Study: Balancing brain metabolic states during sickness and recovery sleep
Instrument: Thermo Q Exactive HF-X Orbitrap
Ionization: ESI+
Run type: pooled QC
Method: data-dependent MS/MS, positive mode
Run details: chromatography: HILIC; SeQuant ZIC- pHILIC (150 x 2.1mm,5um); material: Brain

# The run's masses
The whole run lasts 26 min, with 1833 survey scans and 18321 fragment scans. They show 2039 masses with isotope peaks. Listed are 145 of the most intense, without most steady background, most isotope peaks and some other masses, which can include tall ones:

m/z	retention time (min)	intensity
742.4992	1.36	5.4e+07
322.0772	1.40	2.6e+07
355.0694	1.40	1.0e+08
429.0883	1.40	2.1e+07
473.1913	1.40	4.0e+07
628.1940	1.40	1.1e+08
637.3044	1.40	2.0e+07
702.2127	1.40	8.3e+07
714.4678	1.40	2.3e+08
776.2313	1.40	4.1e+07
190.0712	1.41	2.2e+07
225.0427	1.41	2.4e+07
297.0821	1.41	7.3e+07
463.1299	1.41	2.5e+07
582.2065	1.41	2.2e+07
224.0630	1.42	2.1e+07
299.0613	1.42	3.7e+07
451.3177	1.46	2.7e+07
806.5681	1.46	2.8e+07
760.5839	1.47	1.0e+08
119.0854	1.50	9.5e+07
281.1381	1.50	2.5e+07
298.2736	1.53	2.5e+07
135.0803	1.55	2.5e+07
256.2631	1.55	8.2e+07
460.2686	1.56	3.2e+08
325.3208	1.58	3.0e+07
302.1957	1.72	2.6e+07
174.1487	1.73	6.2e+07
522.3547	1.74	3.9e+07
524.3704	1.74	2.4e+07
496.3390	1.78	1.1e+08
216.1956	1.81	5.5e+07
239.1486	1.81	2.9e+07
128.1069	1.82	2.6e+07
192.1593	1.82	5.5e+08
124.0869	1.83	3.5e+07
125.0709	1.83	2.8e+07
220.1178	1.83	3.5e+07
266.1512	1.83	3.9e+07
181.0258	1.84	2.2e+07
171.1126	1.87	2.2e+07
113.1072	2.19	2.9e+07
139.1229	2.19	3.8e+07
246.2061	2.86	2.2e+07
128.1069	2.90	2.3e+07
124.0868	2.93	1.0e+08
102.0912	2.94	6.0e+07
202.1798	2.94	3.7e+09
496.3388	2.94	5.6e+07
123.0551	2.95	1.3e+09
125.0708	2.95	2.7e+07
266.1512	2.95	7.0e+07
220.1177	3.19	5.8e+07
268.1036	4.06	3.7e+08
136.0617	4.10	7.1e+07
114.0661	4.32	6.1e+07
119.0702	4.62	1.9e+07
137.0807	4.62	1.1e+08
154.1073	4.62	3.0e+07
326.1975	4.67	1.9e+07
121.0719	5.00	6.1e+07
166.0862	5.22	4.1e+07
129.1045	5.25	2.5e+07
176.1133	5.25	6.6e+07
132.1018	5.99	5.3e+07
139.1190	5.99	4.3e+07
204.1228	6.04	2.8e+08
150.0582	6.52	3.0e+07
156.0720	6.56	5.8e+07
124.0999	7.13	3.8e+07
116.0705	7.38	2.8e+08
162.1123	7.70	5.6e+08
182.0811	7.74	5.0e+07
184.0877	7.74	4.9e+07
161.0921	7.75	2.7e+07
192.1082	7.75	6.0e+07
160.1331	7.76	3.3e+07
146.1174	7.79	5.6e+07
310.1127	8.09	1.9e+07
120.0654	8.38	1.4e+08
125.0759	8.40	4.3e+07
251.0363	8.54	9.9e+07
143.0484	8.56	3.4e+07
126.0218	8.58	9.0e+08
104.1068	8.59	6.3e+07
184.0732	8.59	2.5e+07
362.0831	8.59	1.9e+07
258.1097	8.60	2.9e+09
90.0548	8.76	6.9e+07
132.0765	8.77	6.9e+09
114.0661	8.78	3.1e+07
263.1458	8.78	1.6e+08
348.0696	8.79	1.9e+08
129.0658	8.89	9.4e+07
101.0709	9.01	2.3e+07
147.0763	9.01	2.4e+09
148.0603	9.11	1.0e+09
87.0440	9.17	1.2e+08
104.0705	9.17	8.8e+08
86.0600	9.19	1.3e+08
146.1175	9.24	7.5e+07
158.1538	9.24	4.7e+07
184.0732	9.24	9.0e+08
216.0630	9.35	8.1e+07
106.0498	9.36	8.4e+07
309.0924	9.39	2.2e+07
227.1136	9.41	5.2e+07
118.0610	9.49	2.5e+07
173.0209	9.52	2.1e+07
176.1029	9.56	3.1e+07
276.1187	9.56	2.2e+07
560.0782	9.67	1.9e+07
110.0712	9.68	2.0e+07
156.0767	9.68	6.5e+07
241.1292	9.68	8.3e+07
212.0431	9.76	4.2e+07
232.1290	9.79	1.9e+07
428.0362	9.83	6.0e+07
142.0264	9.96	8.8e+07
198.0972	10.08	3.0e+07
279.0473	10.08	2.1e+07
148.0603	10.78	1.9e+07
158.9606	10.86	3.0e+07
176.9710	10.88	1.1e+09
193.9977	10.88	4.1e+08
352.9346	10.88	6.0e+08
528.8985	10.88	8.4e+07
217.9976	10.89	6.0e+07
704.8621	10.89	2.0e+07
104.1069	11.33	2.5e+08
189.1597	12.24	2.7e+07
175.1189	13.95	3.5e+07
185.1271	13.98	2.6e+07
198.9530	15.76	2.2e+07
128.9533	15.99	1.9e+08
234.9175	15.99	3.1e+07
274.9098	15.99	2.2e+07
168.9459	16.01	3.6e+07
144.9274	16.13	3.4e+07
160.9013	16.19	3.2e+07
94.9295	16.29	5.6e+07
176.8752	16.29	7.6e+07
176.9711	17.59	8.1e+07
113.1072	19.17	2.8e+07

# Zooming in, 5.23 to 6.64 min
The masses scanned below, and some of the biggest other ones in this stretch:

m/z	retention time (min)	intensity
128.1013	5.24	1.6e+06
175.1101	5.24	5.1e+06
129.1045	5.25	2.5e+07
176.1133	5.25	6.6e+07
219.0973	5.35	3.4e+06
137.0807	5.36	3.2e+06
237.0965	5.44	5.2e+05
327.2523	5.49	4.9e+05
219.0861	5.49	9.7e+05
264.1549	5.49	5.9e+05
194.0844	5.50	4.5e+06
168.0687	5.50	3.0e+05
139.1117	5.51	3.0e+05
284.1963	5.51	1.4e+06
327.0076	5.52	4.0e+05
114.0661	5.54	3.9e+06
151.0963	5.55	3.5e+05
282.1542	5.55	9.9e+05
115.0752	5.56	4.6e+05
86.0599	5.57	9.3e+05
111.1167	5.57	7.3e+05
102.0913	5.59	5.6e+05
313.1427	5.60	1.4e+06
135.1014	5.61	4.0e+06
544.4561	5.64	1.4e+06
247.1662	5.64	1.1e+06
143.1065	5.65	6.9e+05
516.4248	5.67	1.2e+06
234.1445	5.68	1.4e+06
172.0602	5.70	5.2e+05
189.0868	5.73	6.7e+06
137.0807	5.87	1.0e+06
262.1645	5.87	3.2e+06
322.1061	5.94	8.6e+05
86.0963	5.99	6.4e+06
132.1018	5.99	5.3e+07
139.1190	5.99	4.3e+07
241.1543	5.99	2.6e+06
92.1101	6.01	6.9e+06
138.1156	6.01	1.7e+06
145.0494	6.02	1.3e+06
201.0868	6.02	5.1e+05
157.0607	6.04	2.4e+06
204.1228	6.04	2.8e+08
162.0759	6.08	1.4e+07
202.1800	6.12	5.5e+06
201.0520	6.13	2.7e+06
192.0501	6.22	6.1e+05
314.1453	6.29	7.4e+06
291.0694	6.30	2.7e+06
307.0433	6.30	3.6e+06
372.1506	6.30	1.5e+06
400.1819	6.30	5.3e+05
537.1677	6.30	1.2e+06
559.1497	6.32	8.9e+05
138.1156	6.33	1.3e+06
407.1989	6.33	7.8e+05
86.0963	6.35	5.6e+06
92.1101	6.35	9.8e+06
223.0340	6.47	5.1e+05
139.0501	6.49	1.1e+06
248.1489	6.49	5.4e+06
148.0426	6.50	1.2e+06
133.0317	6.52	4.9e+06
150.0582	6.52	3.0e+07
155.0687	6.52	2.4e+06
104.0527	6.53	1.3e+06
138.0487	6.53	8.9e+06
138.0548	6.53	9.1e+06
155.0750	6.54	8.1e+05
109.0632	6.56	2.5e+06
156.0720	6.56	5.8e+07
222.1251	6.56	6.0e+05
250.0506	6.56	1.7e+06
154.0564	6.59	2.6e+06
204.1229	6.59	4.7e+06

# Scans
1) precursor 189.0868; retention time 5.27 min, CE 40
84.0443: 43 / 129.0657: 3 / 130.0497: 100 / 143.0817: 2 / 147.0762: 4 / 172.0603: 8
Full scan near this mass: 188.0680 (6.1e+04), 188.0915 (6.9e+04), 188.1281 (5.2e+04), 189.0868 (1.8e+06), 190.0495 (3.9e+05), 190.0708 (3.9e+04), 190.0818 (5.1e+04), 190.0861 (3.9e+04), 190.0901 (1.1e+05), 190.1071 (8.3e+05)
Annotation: Level 2: Aceglutamide | C7H12N2O4 | [M+H]+ | CC(=O)NC(CCC(N)=O)C(=O)O Regioisomers cannot be ruled out by MS2. (Organic acids and derivatives / Carboxylic acids and derivatives).
Assigned peaks:
  172.0603: C7H10NO4+
  147.0762: C5H11N2O3+
  143.0817: C6H11N2O2+
  130.0497: C5H8NO3+
  129.0657: C5H9N2O2+
  84.0443: C4H6NO+

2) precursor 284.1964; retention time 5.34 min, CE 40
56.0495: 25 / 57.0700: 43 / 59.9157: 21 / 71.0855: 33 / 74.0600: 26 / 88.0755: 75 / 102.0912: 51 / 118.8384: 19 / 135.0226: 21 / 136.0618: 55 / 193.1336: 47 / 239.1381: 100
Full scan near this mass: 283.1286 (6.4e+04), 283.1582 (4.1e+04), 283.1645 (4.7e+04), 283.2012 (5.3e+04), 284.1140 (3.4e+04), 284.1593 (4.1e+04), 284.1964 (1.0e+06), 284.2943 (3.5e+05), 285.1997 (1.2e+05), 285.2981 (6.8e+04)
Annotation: Losses from the precursor: C2H7N to 239.1381, C3H9NO2 to 193.1336. Low-mass fragments fit 102.0912 C5H12NO+, 88.0755 C4H10NO+, 74.0600 C3H8NO+, 71.0855 C5H11+, 57.0700 C4H9+, 56.0495 C3H6N+. No formula scored well. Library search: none.

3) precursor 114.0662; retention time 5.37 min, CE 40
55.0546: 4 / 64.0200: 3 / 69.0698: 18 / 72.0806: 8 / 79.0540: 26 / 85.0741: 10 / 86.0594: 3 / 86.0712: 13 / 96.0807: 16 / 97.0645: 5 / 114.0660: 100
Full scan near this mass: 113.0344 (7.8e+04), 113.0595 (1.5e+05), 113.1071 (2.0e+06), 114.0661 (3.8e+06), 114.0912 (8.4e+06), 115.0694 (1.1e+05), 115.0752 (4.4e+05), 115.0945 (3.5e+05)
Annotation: Ion formula probably C4H8N3O+. This spectrum alone may not be enough to confirm it. The spectrum may be mixed.

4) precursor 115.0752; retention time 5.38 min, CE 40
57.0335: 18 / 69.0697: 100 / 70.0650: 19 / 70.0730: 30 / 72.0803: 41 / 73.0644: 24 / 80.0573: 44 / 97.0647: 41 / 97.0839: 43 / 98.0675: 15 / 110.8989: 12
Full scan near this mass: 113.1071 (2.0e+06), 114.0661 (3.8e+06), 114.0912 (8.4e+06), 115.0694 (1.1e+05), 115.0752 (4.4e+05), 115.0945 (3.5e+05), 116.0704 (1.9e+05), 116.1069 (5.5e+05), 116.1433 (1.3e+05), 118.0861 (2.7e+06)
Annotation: Losses from the precursor: H2O to 97.0647, CH2O2 to 69.0697. Low-mass fragments fit 97.0647 C6H9O+, 73.0644 C4H9O+, 70.0650 C4H8N+, 69.0697 C5H9+, 57.0335 C3H5O+. Commonly read as 70.0650 (proline immonium), though other structures fit. No formula scored well. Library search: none. The spectrum may be mixed.

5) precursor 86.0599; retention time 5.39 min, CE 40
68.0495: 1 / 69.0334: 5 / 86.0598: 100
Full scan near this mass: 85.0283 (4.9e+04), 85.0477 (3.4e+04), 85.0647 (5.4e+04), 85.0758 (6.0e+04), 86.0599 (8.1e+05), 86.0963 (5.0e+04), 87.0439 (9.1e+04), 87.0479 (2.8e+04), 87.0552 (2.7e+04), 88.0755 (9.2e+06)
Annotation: Tentatively 2-Pyrrolidinone, OC1=NCCC1 or a related isomer (C4H7NO, [M+H]+).
Chance of each structure:
  2-Pyrrolidinone, OC1=NCCC1 as [M+H]+: 0.33
  gamma-Aminobutyric acid, NCCCC(=O)O as [M+H-H2O]+: 0.05
  not listed: 0.62
Assigned peaks:
  86.0598: precursor
  69.0334: C4H5O+
  68.0495: C4H6N+

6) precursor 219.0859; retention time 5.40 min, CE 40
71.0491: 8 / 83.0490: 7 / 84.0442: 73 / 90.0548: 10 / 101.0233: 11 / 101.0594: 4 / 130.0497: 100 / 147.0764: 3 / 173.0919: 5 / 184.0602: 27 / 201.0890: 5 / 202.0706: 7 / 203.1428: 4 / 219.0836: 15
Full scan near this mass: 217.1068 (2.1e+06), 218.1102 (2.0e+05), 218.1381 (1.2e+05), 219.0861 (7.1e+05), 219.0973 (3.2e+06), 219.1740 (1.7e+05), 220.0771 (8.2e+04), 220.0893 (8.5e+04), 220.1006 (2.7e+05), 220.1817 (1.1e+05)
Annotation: The ion is C9H15O6+. This ion alone may not settle the call. Much of the strong signal is not assigned to this ion. The spectrum may be mixed.

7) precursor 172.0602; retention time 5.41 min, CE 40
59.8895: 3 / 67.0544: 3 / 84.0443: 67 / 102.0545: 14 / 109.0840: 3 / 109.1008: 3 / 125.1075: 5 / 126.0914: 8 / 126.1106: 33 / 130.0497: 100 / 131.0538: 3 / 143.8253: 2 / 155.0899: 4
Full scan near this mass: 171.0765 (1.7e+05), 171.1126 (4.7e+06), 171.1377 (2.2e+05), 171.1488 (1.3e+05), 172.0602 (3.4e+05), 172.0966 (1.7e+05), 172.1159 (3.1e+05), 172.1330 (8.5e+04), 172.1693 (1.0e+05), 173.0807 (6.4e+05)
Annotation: Appears at about the same time as scan 1, and the two masses fit one molecule, C7H12N2O4, as [M+H]+ there and [M+H-NH3]+ here. So this ion is probably C7H10NO4+.
Assigned peaks:
  130.0497: C5H8NO3+
  102.0545: C4H8NO2+
  84.0443: C4H6NO+

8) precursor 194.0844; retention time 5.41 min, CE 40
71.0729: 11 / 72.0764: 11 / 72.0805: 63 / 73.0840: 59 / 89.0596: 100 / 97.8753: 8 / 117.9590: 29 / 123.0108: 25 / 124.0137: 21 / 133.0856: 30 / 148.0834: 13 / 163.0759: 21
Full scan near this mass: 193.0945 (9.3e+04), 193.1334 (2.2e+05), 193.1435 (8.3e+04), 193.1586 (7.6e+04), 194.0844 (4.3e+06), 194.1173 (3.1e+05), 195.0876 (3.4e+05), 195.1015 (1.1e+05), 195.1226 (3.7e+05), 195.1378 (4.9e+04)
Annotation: Ion formula probably C7H16NO3S+.
Assigned peaks:
  133.0856: C6H13O3+
  123.0108: C3H7O3S+
  89.0596: C4H9O2+
  72.0805: C4H10N+

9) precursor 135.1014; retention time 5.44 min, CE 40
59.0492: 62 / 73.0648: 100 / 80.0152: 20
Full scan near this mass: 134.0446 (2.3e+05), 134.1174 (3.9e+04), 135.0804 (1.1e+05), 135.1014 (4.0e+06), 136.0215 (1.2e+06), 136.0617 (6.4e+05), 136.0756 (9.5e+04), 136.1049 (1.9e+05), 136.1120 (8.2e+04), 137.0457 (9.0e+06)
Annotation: C6H15O3+; most likely C6H14O3 as [M+H]+. No structure assigned. Likely class: Organooxygen compounds.
Chance of each structure for C6H14O3 [M+H]+:
  1,2,6-Hexanetriol, OCCCCC(O)CO: 0.36
  Diglyme, COCCOCCOC: 0.22
  2,3-dimethylbutane-1,1,3-triol, CC(C(O)O)C(C)(C)O: 0.06
  not listed: 0.36
Assigned peaks:
  73.0648: C4H9O+
  59.0492: C3H7O+

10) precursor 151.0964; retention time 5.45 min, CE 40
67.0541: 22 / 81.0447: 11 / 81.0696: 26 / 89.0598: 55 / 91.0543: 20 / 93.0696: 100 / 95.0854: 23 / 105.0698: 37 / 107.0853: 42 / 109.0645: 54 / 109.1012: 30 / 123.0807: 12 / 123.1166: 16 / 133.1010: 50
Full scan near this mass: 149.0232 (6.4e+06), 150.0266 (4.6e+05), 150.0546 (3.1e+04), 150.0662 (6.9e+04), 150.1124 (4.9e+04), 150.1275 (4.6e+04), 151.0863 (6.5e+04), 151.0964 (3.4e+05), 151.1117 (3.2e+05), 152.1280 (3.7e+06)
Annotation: C6H15O4+; most likely C6H14O4 as [M+H]+. No structure assigned. Much of the strong signal is not assigned to this ion. The spectrum may be mixed.

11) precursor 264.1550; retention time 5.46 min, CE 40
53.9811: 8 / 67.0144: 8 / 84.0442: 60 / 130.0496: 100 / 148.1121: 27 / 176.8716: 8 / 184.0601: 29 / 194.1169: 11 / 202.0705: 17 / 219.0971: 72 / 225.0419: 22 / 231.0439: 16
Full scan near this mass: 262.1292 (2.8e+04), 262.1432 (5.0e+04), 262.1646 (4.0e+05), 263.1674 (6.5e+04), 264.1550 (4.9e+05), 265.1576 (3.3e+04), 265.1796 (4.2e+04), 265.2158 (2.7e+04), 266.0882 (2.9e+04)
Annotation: C10H22N3O5+; most likely C10H18N2O5 as [M+NH4]+. No structure assigned. Likely class: Carboxylic acids and derivatives.
Assigned peaks:
  219.0971: C8H15N2O5+
  130.0496: C5H8NO3+
  84.0442: C4H6NO+

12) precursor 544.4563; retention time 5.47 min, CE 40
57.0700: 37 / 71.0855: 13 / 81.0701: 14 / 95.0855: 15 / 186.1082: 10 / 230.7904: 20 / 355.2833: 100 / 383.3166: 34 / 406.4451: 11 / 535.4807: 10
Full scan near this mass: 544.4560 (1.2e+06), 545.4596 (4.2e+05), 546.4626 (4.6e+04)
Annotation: C31H62NO6+; most likely C31H58O6 as [M+NH4]+. No structure assigned. Likely class: Glycerolipids.
Assigned peaks:
  355.2833: C21H39O4+
  95.0855: C7H11+
  81.0701: C6H9+
  71.0855: C5H11+
  57.0700: C4H9+

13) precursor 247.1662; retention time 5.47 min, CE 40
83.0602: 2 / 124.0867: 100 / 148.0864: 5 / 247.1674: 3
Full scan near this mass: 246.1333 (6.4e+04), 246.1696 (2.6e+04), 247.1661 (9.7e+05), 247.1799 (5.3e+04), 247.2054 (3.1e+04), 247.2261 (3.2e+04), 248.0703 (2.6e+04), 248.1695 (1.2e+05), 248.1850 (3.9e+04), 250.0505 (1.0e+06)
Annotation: Ion formula probably C12H19N6+.
Assigned peaks:
  247.1674: precursor
  148.0864: C8H10N3+
  124.0867: C6H10N3+

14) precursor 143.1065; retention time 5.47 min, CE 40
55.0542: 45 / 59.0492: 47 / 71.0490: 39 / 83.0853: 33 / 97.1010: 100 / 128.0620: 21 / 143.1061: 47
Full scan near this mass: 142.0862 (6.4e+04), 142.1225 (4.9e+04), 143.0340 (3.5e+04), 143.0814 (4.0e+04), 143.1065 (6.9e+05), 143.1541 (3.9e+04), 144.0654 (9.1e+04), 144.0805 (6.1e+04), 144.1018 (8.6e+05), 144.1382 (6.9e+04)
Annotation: C8H15O2+; most likely C8H14O2 as [M+H]+. No structure assigned.
Assigned peaks:
  143.1061: precursor
  97.1010: C7H13+
  83.0853: C6H11+
  71.0490: C4H7O+
  59.0492: C3H7O+
  55.0542: C4H7+

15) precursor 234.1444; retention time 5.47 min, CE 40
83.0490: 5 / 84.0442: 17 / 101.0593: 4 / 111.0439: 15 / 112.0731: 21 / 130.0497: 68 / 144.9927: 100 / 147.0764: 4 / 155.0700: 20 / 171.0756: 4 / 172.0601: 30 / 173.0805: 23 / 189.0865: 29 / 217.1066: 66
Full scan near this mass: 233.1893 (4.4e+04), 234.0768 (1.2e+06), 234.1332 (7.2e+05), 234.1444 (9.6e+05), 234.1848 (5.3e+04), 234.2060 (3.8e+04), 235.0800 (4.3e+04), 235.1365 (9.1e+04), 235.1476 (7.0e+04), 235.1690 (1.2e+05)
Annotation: Ion formula probably C9H20N3O4+. The spectrum may be mixed.

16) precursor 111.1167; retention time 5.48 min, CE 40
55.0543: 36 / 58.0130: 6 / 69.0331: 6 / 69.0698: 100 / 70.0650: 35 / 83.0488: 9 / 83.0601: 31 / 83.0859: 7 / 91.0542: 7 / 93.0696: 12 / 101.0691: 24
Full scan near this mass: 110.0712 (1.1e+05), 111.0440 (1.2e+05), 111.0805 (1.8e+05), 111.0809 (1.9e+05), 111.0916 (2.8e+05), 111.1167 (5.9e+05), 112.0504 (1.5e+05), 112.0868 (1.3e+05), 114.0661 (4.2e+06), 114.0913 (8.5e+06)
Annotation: Losses from the precursor: C3H6 to 69.0698, C4H8 to 55.0543. Low-mass fragments fit 83.0859 C6H11+, 69.0698 C5H9+, 55.0543 C4H7+. No formula scored well. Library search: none. The spectrum may be mixed.

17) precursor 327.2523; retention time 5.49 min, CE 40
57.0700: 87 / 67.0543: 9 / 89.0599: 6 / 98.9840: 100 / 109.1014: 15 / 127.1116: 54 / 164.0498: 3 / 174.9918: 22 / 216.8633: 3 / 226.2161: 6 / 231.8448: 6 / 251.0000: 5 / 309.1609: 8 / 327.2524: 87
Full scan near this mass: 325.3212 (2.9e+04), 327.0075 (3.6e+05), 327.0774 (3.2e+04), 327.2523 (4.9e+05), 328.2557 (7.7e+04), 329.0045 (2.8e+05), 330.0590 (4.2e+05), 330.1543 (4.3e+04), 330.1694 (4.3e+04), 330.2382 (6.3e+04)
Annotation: The ion is C19H35O4+. May be an in-source fragment.
Assigned peaks:
  327.2524: precursor
  127.1116: C8H15O+
  109.1014: C8H13+
  67.0543: C5H7+
  57.0700: C4H9+

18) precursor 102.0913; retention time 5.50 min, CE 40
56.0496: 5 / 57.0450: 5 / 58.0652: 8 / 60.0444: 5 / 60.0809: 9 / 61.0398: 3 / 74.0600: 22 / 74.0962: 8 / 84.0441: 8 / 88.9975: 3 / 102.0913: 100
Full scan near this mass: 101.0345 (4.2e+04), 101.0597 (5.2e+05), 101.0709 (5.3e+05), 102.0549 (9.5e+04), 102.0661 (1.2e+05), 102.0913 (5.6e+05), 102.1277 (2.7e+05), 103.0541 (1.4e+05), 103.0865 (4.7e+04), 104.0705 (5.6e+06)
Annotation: The ion is C5H12NO+. Likely class: Carboxylic acids and derivatives.
Assigned peaks:
  102.0913: precursor
  74.0962: C4H12N+
  74.0600: C3H8NO+
  60.0809: C3H10N+
  60.0444: C2H6NO+
  58.0652: C3H8N+
  56.0496: C3H6N+

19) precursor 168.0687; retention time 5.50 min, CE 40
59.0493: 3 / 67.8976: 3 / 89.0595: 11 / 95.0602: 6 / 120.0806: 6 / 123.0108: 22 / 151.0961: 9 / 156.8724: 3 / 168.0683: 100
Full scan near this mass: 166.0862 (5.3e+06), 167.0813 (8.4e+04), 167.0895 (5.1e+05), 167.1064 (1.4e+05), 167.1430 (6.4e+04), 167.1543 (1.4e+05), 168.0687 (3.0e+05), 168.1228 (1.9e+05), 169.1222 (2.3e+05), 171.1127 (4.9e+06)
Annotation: Ion formula probably C5H14NO3S+. The spectrum may be mixed.
Assigned peaks:
  168.0683: precursor
  123.0108: C3H7O3S+
  89.0595: C4H9O2+
  59.0493: C3H7O+

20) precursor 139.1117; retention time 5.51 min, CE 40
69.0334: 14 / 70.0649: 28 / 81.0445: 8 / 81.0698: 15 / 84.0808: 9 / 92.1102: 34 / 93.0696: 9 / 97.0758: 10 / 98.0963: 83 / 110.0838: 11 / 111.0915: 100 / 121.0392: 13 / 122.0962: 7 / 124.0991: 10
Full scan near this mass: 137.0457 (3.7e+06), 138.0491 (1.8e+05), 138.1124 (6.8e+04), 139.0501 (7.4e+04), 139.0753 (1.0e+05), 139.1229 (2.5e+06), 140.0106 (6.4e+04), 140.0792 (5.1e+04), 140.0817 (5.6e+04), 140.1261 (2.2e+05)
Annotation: Low-mass fragments fit 111.0915 C6H11N2+, 98.0963 C6H12N+, 97.0758 C5H9N2+, 93.0696 C7H9+, 84.0808 C5H10N+, 81.0698 C6H9+, 81.0445 C4H5N2+, 70.0649 C4H8N+, 69.0334 C4H5O+. Commonly read as 70.0649 (proline immonium), though other structures fit. No formula scored well. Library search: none. The spectrum may be mixed.

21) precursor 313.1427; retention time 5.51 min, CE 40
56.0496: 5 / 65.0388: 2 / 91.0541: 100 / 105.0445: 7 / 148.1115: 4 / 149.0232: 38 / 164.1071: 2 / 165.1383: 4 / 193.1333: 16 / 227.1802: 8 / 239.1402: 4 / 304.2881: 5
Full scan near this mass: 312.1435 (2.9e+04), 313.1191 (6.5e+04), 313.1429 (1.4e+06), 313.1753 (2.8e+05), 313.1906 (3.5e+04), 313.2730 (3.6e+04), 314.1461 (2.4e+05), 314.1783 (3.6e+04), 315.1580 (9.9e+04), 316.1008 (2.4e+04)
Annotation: Low-mass fragments fit 105.0445 C6H5N2+, 91.0541 C7H7+. Commonly read as 91.0541 (benzyl or tropylium), though other structures fit. No formula scored well. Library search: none.

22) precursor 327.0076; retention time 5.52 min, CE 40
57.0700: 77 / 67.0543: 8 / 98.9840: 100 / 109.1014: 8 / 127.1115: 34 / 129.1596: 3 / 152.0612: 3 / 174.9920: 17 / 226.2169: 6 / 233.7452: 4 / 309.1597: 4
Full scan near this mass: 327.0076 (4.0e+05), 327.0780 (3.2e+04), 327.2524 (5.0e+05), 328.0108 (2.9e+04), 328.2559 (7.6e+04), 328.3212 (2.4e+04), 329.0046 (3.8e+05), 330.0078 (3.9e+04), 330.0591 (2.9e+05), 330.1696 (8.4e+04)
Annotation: Ion formula probably C9H19Cl3O4P+. The spectrum may be mixed.
Assigned peaks:
  127.1115: C8H15O+
  109.1014: C8H13+
  67.0543: C5H7+
  57.0700: C4H9+

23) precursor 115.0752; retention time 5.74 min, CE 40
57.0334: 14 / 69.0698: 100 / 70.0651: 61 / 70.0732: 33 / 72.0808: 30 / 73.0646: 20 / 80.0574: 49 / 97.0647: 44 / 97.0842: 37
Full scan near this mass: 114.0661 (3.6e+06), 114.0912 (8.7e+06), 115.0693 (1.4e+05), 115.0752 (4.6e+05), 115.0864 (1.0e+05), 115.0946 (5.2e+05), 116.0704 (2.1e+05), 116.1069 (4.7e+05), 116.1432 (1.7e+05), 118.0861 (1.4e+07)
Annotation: Losses from the precursor: H2O to 97.0647, CH2O2 to 69.0698. Low-mass fragments fit 97.0647 C6H9O+, 73.0646 C4H9O+, 70.0651 C4H8N+, 69.0698 C5H9+, 57.0334 C3H5O+. Commonly read as 70.0651 (proline immonium), though other structures fit. No formula scored well. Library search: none. The spectrum may be mixed.

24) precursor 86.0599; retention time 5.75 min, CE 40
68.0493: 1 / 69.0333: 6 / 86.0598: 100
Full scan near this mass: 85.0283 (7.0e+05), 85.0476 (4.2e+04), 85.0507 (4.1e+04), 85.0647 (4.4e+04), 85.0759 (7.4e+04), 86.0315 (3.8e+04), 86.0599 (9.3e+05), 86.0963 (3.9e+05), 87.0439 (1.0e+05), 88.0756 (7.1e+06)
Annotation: Tentatively 2-Pyrrolidinone, OC1=NCCC1 or a related isomer (C4H7NO, [M+H]+).
Chance of each structure:
  2-Pyrrolidinone, OC1=NCCC1 as [M+H]+: 0.33
  gamma-Aminobutyric acid, NCCCC(=O)O as [M+H-H2O]+: 0.05
  not listed: 0.62
Assigned peaks:
  86.0598: precursor
  69.0333: C4H5O+
  68.0493: C4H6N+

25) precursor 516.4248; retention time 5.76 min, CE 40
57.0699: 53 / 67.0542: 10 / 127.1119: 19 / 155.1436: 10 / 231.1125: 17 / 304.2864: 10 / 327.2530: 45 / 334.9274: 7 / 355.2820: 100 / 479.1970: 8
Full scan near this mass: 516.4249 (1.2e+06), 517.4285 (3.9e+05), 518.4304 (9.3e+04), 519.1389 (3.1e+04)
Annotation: The ion is C29H58NO6+. Likely class: Glycerolipids.
Assigned peaks:
  327.2530: C19H35O4+
  155.1436: C10H19O+
  127.1119: C8H15O+
  67.0542: C5H7+
  57.0699: C4H9+

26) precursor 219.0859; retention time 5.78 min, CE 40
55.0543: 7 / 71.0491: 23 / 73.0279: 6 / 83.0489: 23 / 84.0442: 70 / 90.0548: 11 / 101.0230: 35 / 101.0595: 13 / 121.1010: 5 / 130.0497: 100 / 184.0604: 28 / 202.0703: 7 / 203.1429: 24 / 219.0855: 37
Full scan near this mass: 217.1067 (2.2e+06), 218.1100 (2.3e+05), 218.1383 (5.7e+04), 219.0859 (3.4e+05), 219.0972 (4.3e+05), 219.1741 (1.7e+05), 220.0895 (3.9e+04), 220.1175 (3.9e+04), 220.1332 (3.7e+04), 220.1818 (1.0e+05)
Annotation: The ion is C9H15O6+. This ion alone may not settle the call. The spectrum may be mixed.

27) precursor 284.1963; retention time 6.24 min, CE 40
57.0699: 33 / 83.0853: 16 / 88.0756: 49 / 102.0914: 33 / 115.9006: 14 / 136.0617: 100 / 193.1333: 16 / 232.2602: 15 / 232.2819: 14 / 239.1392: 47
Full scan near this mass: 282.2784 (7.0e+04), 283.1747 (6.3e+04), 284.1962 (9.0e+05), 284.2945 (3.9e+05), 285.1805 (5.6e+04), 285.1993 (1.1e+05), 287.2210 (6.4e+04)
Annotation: Ion formula probably C14H26N3O3+. This spectrum alone may not be enough to confirm it.
Assigned peaks:
  239.1392: C12H19N2O3+
  193.1333: C11H17N2O+
  102.0914: C5H12NO+
  88.0756: C4H10NO+
  83.0853: C6H11+
  57.0699: C4H9+

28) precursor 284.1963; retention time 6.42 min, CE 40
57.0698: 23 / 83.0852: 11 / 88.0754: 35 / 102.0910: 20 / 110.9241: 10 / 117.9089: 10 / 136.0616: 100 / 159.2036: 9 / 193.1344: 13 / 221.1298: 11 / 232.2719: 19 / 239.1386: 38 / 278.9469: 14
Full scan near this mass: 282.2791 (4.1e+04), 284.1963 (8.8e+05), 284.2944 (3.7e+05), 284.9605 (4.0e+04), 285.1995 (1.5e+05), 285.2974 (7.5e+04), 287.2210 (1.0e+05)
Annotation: Ion formula probably C14H26N3O3+. This spectrum alone may not be enough to confirm it.

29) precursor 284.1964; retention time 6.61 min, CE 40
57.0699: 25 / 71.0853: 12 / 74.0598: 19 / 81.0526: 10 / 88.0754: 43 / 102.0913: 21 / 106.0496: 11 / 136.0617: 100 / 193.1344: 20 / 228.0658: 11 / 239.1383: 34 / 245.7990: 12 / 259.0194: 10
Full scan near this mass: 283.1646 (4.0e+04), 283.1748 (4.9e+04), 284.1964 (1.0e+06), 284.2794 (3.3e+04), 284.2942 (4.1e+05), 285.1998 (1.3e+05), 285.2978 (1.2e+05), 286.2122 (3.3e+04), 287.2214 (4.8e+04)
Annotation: Losses from the precursor: C2H7N to 239.1383. Low-mass fragments fit 106.0496 C3H8NO3+, 102.0913 C5H12NO+, 88.0754 C4H10NO+, 74.0598 C3H8NO+, 71.0853 C5H11+, 57.0699 C4H9+. No formula scored well. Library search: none.

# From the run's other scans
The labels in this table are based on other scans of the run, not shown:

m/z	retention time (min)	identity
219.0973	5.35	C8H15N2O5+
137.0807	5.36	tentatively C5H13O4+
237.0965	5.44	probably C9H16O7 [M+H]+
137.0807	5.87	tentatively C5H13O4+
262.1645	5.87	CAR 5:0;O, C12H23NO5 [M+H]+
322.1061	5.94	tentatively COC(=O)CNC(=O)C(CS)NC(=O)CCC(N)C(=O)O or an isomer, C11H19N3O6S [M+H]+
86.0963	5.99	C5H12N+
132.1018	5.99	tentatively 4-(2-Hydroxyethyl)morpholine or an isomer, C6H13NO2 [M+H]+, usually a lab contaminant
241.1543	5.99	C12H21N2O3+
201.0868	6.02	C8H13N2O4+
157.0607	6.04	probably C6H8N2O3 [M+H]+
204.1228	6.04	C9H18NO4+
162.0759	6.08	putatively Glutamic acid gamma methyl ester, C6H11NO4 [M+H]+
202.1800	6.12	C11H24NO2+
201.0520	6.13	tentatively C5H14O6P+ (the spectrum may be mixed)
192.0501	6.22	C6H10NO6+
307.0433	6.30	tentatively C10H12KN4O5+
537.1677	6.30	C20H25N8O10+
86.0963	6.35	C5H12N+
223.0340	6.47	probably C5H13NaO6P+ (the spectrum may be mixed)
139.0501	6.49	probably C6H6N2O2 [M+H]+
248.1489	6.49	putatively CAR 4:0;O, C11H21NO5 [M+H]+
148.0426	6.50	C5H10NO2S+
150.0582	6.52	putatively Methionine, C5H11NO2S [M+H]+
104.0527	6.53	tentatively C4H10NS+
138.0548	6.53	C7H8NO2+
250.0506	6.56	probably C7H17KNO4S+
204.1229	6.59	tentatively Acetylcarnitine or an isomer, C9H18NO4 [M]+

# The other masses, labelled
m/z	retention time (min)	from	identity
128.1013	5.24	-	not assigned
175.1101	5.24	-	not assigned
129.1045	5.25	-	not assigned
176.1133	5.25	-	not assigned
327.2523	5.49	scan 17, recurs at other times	probably C19H35O4+ (perhaps background, or a peak's tail)
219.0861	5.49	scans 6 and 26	probably C9H15O6+ (the spectrum may be mixed)
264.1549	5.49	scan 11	probably C10H18N2O5 [M+NH4]+
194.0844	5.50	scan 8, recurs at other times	tentatively C7H16NO3S+ (perhaps background, or a peak's tail)
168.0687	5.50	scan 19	tentatively C5H14NO3S+ (the spectrum may be mixed)
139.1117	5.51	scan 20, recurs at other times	not assigned (perhaps background, or a peak's tail)
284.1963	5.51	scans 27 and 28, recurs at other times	tentatively C14H26N3O3+ (perhaps background, or a peak's tail)
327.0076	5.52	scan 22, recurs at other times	tentatively C9H19Cl3O4P+ (the spectrum may be mixed) (perhaps background, or a peak's tail)
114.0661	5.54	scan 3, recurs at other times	tentatively C4H8N3O+ (the spectrum may be mixed) (perhaps background, or a peak's tail)
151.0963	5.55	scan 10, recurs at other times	probably C6H14O4 [M+H]+ (the spectrum may be mixed) (perhaps background, or a peak's tail)
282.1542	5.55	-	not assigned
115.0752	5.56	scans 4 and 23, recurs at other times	not assigned (perhaps background, or a peak's tail)
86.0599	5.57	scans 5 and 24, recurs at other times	tentatively 2-Pyrrolidinone or an isomer, C4H7NO [M+H]+ (perhaps background, or a peak's tail)
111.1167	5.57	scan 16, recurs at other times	not assigned (perhaps background, or a peak's tail)
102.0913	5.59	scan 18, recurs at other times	C5H12NO+ (perhaps background, or a peak's tail)
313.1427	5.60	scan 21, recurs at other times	not assigned (perhaps background, or a peak's tail)
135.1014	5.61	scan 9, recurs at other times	probably C6H14O3 [M+H]+ (perhaps background, or a peak's tail)
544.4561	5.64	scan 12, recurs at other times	probably C31H58O6 [M+NH4]+ (perhaps background, or a peak's tail)
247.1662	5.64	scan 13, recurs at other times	tentatively C12H19N6+ (perhaps background, or a peak's tail)
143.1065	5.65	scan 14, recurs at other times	probably C8H14O2 [M+H]+ (perhaps background, or a peak's tail)
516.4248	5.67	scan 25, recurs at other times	C29H58NO6+ (perhaps background, or a peak's tail)
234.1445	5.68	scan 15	tentatively C9H20N3O4+ (the spectrum may be mixed)
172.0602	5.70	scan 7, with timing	probably [M+H-NH3]+ of the molecule that gives 189.0868 (putatively Aceglutamide)
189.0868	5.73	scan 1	putatively Aceglutamide, C7H12N2O4 [M+H]+
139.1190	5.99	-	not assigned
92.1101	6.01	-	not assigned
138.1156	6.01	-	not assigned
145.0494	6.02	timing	probably [M+H-NH3]+ of the molecule that gives 162.0759 (putatively Glutamic acid gamma methyl ester)
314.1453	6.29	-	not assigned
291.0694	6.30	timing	probably [M+Na]+ of the molecule that gives 307.0433 (tentatively C10H12N4O5)
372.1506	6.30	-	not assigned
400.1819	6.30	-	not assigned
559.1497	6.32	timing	probably [2M+Na]+ of the molecule that gives 307.0433 (tentatively C10H12N4O5)
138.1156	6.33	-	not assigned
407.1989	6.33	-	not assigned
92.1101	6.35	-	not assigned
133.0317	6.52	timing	probably [M+H-NH3]+ of the molecule that gives 150.0582 (putatively Methionine)
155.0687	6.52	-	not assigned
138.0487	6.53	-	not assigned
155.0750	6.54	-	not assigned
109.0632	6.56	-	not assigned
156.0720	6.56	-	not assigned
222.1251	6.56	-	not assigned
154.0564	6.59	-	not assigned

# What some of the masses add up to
- At 5.73 min, 2 masses probably come from one molecule, putatively Aceglutamide (C7H12N2O4): 189.0868 [M+H]+ and 172.0602 [M+H-NH3]+.
- At 6.08 min, 2 masses probably come from one molecule, putatively Glutamic acid gamma methyl ester (C6H11NO4): 162.0759 [M+H]+ and 145.0494 [M+H-NH3]+.
- At 6.30 min, 3 masses probably come from one molecule, C10H12N4O5: 307.0433 [M+K]+, 291.0694 [M+Na]+ and 559.1497 [2M+Na]+.
- At 6.52 min, 2 masses probably come from one molecule, putatively Methionine (C5H11NO2S): 150.0582 [M+H]+ and 133.0317 [M+H-NH3]+.